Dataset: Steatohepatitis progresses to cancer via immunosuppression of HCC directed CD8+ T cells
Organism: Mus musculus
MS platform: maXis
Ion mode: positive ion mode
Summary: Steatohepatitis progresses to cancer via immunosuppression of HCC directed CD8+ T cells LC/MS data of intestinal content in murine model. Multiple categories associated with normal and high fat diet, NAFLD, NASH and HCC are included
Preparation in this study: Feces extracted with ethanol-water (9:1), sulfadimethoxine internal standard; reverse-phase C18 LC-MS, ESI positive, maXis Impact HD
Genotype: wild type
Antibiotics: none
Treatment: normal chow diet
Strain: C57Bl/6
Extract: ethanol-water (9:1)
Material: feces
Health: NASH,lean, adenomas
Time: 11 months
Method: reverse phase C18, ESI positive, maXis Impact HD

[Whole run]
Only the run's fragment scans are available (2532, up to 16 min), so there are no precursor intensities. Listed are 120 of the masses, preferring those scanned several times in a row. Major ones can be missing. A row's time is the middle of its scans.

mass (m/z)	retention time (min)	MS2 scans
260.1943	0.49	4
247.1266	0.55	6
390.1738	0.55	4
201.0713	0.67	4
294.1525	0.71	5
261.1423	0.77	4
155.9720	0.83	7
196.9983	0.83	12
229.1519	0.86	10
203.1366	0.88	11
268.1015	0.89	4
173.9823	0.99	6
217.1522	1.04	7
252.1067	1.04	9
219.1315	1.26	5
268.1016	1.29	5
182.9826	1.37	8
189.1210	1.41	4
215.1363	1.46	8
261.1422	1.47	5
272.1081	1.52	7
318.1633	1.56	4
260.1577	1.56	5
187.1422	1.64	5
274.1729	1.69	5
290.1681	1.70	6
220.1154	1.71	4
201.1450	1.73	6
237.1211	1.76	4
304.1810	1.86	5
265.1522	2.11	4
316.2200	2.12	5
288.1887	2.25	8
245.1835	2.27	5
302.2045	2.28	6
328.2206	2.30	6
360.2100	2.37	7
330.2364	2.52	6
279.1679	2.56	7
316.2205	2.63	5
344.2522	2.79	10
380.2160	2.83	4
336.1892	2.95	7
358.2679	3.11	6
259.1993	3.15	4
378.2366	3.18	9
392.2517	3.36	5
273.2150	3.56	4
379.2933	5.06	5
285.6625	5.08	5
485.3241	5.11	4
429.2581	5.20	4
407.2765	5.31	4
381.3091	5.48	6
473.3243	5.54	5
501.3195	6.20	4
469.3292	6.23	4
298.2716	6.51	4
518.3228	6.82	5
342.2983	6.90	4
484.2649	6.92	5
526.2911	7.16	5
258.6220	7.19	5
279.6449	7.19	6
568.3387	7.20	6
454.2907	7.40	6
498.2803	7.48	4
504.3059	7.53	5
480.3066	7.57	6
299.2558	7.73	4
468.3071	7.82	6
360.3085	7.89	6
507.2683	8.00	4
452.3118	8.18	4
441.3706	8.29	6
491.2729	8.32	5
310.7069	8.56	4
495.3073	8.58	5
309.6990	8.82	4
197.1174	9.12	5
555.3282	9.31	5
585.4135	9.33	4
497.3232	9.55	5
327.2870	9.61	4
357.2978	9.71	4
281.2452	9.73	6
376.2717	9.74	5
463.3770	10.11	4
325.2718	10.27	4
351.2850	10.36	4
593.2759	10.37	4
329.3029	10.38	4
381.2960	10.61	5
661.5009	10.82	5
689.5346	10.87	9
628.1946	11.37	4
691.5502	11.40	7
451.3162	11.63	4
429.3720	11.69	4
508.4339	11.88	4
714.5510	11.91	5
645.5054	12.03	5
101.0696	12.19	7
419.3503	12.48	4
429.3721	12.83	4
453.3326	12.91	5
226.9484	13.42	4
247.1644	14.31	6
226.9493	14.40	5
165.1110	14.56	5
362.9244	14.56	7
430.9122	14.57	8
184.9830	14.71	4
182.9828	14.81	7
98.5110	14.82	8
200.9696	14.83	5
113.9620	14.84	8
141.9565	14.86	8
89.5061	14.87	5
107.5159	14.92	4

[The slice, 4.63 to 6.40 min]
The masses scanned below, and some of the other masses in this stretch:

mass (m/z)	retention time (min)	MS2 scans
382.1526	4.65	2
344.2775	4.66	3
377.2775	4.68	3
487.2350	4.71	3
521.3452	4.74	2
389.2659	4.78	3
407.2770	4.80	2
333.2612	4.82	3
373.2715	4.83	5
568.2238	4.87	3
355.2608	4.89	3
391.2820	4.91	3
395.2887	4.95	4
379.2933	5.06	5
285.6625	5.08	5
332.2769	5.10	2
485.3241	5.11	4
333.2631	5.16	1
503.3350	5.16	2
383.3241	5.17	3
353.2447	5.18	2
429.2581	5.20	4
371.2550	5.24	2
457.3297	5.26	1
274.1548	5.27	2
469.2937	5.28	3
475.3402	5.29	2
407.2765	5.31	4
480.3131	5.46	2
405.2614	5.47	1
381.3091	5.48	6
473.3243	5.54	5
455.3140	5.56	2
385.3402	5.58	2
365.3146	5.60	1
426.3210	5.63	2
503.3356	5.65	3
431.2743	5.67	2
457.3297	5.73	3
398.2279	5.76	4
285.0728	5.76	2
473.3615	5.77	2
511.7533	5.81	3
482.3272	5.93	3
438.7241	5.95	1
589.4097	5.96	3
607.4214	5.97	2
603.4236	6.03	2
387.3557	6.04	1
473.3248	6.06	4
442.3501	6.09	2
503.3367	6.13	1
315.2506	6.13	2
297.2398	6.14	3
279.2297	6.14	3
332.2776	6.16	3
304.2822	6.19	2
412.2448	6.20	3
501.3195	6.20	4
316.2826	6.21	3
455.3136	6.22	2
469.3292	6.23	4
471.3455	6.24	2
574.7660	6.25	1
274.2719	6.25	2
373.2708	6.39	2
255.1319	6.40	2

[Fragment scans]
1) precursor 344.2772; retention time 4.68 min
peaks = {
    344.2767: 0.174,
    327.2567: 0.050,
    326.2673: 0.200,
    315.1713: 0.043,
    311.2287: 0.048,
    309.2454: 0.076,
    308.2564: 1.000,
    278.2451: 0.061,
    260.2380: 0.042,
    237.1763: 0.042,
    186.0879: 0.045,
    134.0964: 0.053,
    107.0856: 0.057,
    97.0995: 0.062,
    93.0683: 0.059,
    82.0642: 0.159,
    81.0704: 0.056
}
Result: Composition C19H38NO4+; not identified further. Confidence 0.98.
Annotated peaks: m/z 344.2767 C19H38NO4+ (precursor); m/z 326.2673 C19H36NO3+; m/z 308.2564 C19H34NO2+; m/z 278.2451 C18H32NO+; m/z 134.0964 C9H12N+; m/z 107.0856 C8H11+; m/z 97.0995 C7H13+; m/z 93.0683 C7H9+; m/z 82.0642 C5H8N+

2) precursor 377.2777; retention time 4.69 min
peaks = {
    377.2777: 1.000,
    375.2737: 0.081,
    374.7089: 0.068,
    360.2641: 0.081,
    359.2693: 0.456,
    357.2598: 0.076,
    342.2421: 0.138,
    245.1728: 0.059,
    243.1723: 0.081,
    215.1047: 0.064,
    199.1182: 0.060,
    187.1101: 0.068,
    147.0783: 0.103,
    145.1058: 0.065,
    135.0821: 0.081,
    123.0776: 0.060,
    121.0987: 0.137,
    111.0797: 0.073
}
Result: Tentative composition C22H37N2O3+.

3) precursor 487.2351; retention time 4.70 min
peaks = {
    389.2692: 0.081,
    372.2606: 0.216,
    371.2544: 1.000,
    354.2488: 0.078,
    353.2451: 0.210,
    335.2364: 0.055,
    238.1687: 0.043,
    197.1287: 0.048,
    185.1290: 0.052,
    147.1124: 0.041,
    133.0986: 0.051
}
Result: Tentative composition C24H39O8S+. A better scan would help confirm this. Much of the strong signal is not assigned to this ion.

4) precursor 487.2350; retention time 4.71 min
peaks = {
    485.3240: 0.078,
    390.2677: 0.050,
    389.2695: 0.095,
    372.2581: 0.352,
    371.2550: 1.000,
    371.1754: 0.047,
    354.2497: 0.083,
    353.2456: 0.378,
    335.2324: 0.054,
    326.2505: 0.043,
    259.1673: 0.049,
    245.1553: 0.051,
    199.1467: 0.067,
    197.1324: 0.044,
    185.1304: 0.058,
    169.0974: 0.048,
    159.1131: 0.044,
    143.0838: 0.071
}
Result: Tentative composition C24H39O8S+. A better scan would help confirm this. Much of the strong signal is not assigned to this ion.

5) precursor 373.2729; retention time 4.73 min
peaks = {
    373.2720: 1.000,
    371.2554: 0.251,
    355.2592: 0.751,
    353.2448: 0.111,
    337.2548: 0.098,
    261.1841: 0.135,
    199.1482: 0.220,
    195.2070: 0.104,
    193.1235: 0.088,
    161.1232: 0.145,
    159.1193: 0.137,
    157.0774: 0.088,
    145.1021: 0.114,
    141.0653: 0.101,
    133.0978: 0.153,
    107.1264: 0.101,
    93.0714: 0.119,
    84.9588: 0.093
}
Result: Composition C24H37O3+; not identified further.

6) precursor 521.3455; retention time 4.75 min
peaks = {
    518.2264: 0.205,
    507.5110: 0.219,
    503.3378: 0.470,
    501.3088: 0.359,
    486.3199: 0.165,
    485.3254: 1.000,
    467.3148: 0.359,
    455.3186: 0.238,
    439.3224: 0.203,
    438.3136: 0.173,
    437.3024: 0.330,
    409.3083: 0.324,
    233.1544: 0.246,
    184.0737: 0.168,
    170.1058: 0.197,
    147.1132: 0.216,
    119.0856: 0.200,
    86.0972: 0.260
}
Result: Neutral losses: 2 H2O to 485.3254, 3 H2O to 467.3148. Fragments with one fitting formula: 119.0856 C9H11+.

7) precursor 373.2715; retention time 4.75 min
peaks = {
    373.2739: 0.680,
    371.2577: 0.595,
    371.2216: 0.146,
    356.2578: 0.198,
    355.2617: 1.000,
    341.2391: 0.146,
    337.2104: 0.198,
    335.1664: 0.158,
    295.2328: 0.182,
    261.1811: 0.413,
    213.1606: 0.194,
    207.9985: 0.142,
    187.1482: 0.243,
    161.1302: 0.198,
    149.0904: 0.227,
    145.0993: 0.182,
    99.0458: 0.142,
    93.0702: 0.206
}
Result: Fragments with one fitting formula: 149.0904 C5H13N2O3+, 145.0993 C11H13+, 93.0702 C7H9+.

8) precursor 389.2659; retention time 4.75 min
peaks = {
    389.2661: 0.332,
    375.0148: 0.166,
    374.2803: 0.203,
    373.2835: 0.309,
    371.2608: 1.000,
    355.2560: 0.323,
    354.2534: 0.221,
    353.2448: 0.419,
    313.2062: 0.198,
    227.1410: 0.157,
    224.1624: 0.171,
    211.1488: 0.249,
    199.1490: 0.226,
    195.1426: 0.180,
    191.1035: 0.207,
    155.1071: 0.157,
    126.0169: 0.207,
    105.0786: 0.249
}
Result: Tentative composition C24H37O4+. Much of the strong signal is not assigned to this ion.

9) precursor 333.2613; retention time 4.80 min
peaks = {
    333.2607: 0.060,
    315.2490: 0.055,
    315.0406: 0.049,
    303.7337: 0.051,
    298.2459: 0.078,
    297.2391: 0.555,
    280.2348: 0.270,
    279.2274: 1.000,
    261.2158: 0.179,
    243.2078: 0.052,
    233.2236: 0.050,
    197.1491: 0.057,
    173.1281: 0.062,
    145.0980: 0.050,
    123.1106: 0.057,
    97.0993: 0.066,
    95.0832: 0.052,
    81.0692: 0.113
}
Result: Tentative composition C18H37O5+. A better scan would help confirm this.

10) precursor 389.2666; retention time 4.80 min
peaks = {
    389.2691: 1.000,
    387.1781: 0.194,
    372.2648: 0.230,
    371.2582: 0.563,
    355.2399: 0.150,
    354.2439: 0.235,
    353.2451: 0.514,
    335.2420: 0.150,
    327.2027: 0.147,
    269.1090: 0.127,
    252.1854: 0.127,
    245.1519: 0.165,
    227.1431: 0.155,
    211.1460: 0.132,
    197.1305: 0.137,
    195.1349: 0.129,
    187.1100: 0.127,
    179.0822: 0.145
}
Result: Neutral losses: 2 H2O to 353.2451.

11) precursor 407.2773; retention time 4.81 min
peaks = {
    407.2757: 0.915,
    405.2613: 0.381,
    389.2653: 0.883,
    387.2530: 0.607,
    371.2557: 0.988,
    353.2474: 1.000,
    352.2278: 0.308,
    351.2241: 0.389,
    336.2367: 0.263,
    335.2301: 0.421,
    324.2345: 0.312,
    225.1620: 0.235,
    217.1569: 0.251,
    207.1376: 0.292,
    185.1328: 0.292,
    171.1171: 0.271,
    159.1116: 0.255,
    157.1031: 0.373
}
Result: Composition C24H39O5+; not identified further.

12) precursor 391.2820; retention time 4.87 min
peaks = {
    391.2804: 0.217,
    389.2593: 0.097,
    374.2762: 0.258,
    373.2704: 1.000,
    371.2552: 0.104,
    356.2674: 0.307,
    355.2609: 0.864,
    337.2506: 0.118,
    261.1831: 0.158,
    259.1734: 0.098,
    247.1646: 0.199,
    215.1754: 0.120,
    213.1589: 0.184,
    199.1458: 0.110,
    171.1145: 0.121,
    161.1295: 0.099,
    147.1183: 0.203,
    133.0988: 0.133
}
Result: Composition C24H39O4+; not identified further. Confidence 1.00. Likely class: Steroids and steroid derivatives.
Candidates, with the chance of each: 3beta-Hydroxy-11-oxo-5beta-cholan-24-oic Acid, CC(CCC(=O)O)C1CCC2C3CCC4CC(O)CCC4(C)C3C(=O)CC12C as [M+H]+, p=0.06; cholic acid, CC(CCC(=O)O)C1CCC2C3C(O)CC4CC(O)CCC4(C)C3CC(O)C12C as [M+H-H2O]+, p=0.04; 3a,7k-chenodeoxy-cholic-acid, CC(CCC(=O)O)C1CCC2C3C(=O)CC4CC(O)CCC4(C)C3CCC12C as [M+H]+, p=0.04; none of these, p=0.86
Annotated peaks: m/z 391.2804 C24H39O4+ (precursor); m/z 373.2704 C24H37O3+; m/z 356.2674 C24H36O2+•; m/z 355.2609 C24H35O2+; m/z 337.2506 C24H33O+; m/z 261.1831 C17H25O2+; m/z 199.1458 C15H19+; m/z 171.1145 C13H15+

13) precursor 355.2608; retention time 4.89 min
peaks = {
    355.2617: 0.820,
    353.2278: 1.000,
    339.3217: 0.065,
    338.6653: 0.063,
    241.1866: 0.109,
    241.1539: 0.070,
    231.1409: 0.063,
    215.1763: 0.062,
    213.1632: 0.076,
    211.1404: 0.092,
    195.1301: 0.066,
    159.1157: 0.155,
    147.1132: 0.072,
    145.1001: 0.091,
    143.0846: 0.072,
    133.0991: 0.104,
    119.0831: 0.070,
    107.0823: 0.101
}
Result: Tentative composition C24H35O2+. Possibly formed in the source.

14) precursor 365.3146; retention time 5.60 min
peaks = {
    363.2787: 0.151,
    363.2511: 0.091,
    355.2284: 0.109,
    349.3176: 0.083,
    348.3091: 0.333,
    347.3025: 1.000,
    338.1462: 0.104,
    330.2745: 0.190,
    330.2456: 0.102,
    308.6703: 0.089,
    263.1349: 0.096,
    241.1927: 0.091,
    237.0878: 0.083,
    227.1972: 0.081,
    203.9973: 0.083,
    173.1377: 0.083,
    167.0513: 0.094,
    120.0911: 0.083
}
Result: Composition C22H41N2O2+; not identified further. Confidence 0.92.
Annotated peaks: m/z 348.3091 C22H40N2O+•; m/z 347.3025 C22H39N2O+; m/z 330.2745 C22H36NO+; m/z 227.1972 C14H27O2+

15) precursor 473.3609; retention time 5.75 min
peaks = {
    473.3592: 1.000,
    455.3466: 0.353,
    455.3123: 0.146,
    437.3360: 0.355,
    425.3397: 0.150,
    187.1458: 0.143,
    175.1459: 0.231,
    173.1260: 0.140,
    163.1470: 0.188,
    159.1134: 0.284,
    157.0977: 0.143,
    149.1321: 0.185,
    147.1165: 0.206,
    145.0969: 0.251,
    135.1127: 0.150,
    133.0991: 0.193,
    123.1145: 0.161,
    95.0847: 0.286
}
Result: Composition C30H49O4+; not identified further. Confidence 1.00.
Annotated peaks: m/z 473.3592 C30H49O4+ (precursor); m/z 455.3466 C30H47O3+; m/z 437.3360 C30H45O2+; m/z 425.3397 C29H45O2+; m/z 187.1458 C14H19+; m/z 175.1459 C13H19+; m/z 163.1470 C12H19+; m/z 149.1321 C11H17+; m/z 147.1165 C11H15+; m/z 133.0991 C10H13+; m/z 95.0847 C7H11+

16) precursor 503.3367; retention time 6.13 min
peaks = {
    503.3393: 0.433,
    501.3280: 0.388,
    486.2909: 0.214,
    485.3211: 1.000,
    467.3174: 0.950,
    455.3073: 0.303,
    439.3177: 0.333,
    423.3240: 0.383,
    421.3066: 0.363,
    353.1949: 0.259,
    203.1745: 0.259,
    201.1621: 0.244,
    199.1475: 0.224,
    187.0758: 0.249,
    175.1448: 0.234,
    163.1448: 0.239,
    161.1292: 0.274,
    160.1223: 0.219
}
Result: Tentative composition C30H47O6+. A better scan would help confirm this.

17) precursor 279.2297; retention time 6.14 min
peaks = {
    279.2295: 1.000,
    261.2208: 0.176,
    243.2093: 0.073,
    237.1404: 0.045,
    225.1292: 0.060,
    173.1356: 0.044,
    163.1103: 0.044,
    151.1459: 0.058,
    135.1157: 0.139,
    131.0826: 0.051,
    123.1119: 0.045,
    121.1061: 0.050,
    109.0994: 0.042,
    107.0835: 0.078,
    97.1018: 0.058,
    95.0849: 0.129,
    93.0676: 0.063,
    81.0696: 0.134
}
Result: Composition C18H31O2+; not identified further.

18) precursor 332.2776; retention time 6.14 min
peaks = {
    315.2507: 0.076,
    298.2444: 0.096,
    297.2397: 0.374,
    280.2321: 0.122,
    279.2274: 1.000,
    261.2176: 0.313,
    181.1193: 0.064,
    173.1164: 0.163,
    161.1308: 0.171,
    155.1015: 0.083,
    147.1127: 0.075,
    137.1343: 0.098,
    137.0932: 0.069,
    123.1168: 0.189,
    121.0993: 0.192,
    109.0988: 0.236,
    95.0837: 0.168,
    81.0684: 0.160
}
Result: Likely formula C18H34O4 ([M+NH4]+, ion C18H38NO4+). Confidence 0.95.
Annotated peaks: m/z 315.2507 C18H35O4+; m/z 297.2397 C18H33O3+; m/z 261.2176 C18H29O+; m/z 173.1164 C9H17O3+; m/z 161.1308 C12H17+; m/z 123.1168 C9H15+; m/z 121.0993 C9H13+; m/z 95.0837 C7H11+; m/z 81.0684 C6H9+

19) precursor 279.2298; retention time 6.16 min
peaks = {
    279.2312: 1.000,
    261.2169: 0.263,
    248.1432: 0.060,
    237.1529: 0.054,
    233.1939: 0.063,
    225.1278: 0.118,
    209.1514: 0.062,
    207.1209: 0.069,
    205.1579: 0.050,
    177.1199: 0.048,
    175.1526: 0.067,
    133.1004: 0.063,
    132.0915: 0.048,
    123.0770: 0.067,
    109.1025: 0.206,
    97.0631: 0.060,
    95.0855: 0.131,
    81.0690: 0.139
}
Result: Composition C18H31O2+; not identified further.

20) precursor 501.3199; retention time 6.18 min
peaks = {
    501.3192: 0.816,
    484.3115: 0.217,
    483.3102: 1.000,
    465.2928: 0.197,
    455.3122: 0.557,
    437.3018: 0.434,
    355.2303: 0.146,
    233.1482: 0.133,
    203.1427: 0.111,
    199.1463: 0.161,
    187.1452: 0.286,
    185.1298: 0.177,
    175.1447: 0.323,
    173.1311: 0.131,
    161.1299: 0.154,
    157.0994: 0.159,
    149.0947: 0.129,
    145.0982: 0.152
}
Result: Composition C30H45O6+; not identified further. Confidence 1.00.
Annotated peaks: m/z 501.3192 C30H45O6+ (precursor); m/z 465.2928 C30H41O4+; m/z 455.3122 C29H43O4+; m/z 437.3018 C29H41O3+; m/z 203.1427 C14H19O+; m/z 199.1463 C15H19+; m/z 187.1452 C14H19+; m/z 185.1298 C14H17+; m/z 173.1311 C13H17+; m/z 157.0994 C12H13+; m/z 149.0947 C10H13O+

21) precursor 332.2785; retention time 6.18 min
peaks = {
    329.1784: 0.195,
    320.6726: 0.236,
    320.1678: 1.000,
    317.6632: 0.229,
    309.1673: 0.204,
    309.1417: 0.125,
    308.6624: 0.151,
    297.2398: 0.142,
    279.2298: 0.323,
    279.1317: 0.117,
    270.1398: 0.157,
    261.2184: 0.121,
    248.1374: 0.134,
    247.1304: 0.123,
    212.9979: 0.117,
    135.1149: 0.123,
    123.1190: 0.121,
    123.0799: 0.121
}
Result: Composition C18H38NO4+; not identified further. A better scan would help confirm this. Much of the strong signal is not assigned to this ion.

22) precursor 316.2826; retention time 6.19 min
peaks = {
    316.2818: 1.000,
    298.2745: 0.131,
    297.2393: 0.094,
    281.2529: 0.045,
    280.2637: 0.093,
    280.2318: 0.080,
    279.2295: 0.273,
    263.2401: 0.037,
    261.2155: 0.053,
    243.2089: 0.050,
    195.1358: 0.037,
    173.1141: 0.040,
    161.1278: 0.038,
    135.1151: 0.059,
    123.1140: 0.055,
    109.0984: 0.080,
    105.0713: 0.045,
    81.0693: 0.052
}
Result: Composition C18H38NO3+; not identified further. A better scan would help confirm this.

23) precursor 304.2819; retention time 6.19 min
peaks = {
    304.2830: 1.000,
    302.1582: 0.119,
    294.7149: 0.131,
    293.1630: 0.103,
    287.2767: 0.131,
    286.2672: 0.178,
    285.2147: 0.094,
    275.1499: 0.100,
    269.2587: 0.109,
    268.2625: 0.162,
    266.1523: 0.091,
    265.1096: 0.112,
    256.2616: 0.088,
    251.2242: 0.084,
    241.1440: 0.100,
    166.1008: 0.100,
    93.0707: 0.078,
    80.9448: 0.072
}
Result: Tentative composition C17H38NO3+. A better scan would help confirm this.

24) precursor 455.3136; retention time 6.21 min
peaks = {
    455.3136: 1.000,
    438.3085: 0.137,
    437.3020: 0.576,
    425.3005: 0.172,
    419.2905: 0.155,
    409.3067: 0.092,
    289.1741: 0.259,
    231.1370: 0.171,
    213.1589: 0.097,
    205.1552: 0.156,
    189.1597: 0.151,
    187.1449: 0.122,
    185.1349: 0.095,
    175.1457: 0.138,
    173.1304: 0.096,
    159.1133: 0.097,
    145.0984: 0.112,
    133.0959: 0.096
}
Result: Composition C29H43O4+; not identified further. A better scan would help confirm this.

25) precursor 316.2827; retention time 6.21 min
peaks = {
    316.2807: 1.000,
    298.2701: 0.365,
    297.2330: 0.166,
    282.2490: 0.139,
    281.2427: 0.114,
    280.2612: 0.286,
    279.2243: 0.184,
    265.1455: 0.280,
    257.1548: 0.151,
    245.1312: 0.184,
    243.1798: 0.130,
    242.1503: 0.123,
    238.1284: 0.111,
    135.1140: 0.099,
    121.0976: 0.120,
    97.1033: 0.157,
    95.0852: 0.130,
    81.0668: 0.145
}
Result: Composition C18H38NO3+; not identified further.

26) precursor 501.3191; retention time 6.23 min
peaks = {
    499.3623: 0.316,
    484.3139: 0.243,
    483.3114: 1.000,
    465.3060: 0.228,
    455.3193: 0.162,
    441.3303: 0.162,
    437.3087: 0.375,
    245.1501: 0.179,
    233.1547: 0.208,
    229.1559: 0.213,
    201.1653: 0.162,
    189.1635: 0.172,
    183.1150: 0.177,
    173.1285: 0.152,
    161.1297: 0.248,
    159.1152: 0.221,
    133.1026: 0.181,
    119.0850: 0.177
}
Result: Tentative composition C30H45O6+.

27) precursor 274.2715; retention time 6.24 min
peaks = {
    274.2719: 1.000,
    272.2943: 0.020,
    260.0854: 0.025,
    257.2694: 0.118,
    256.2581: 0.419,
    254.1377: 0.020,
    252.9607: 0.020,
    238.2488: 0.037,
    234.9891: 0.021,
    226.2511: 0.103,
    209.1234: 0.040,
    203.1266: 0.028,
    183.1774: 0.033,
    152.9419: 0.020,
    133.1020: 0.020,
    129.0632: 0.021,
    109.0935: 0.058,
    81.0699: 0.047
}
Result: Likely formula C16H35NO2 ([M+H]+, ion C16H36NO2+).

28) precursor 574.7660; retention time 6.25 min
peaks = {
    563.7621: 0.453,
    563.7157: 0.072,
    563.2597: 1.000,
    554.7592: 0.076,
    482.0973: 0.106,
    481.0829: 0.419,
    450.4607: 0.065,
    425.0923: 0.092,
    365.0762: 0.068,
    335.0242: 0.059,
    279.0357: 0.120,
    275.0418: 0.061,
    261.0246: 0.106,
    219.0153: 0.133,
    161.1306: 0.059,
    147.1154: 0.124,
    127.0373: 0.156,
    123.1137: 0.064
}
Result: Fragments with one fitting formula: 161.1306 C12H17+, 147.1154 C11H15+.

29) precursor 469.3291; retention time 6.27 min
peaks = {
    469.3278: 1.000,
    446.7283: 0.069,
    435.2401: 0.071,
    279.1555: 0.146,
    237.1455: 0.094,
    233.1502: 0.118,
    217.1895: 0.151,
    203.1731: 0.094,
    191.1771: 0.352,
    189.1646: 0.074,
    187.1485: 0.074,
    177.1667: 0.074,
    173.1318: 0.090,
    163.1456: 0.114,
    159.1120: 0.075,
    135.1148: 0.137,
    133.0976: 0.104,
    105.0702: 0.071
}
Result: Composition C30H45O4+; not identified further.

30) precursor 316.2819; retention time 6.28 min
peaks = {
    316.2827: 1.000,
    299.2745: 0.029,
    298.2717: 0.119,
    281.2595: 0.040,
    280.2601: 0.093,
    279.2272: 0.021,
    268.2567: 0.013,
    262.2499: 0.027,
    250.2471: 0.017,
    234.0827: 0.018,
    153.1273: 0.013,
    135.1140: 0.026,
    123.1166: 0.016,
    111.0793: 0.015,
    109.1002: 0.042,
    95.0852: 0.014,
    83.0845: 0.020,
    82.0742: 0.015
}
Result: Composition C18H38NO3+; not identified further. Confidence 0.91.
Annotated peaks: m/z 316.2827 C18H38NO3+ (precursor); m/z 298.2717 C18H36NO2+; m/z 280.2601 C18H34NO+; m/z 262.2499 C18H32N+; m/z 123.1166 C9H15+; m/z 111.0793 C7H11O+; m/z 109.1002 C8H13+; m/z 95.0852 C7H11+; m/z 83.0845 C6H11+

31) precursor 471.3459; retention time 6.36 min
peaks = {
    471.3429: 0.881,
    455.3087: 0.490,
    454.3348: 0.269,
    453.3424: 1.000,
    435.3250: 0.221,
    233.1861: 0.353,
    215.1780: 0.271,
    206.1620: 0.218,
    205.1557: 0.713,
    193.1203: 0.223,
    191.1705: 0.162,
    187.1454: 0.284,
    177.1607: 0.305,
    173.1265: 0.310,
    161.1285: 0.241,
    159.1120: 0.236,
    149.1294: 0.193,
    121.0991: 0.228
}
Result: Tentative composition C30H47O4+. Much of the strong signal is not assigned to this ion.

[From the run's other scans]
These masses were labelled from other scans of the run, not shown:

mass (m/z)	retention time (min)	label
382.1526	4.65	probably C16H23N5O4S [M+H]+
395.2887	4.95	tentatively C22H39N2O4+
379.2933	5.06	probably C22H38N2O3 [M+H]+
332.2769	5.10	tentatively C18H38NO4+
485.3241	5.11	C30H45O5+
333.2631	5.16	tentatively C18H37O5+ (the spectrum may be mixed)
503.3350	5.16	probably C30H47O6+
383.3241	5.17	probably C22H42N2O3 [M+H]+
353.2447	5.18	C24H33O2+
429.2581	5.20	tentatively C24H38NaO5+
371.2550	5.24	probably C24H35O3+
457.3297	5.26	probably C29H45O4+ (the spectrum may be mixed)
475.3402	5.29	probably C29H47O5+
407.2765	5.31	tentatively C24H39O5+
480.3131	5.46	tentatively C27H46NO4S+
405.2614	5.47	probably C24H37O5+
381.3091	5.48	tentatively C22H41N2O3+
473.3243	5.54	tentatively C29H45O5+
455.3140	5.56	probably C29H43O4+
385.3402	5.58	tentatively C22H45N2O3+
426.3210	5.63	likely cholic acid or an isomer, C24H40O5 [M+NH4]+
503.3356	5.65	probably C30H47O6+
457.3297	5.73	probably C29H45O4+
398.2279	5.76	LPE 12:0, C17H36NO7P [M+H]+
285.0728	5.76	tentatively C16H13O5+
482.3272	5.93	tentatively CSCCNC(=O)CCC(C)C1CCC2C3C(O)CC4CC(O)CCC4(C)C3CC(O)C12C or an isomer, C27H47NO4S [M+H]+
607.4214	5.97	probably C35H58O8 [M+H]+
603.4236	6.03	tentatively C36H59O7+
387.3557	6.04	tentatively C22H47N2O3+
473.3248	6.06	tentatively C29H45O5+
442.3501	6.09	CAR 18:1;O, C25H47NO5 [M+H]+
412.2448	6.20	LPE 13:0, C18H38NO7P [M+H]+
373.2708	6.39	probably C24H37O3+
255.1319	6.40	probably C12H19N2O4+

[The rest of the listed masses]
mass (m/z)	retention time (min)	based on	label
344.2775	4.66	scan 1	C19H38NO4+
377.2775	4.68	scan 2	tentatively C22H37N2O3+
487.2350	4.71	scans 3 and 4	tentatively C24H39O8S+ (the spectrum may be mixed)
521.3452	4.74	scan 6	unassigned
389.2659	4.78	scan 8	tentatively C24H37O4+ (the spectrum may be mixed)
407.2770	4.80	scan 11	probably C24H39O5+
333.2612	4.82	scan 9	tentatively C18H37O5+
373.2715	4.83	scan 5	probably C24H37O3+
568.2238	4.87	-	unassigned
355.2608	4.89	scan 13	tentatively C24H35O2+
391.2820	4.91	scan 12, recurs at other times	C24H39O4+ (perhaps background, or a peak's tail)
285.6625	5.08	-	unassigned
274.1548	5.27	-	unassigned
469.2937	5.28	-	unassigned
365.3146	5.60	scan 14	C22H41N2O2+
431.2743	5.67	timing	probably [M+Na]+ of the molecule that gives 426.3210 (likely cholic acid or an isomer)
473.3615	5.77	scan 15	C30H49O4+
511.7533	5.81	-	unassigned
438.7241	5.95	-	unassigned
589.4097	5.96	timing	probably [M+H-H2O]+ of the molecule that gives 607.4214 (C35H58O8)
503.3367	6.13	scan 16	tentatively C30H47O6+
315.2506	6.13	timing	probably [M+H]+ of the molecule that gives 332.2776 (C18H34O4)
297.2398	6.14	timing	probably [M+H-H2O]+ of the molecule that gives 332.2776 (C18H34O4)
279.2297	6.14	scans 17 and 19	probably C18H31O2+
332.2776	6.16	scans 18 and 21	probably C18H34O4 [M+NH4]+
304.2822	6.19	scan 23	tentatively C17H38NO3+
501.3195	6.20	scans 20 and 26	C30H45O6+
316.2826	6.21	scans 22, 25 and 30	probably C18H38NO3+
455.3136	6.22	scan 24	probably C29H43O4+
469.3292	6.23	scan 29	probably C30H45O4+
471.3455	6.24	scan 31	tentatively C30H47O4+ (the spectrum may be mixed)
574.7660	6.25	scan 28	unassigned
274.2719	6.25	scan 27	probably C16H35NO2 [M+H]+

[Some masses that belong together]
- At 5.63 min, 2 masses probably come from one molecule, likely cholic acid or an isomer (C24H40O5): 426.3210 [M+NH4]+ and 431.2743 [M+Na]+.
- At 5.97 min, 2 masses probably come from one molecule, C35H58O8: 607.4214 [M+H]+ and 589.4097 [M+H-H2O]+.
- At 6.16 min, 3 masses probably come from one molecule, C18H34O4: 332.2776 [M+NH4]+, 315.2506 [M+H]+ and 297.2398 [M+H-H2O]+.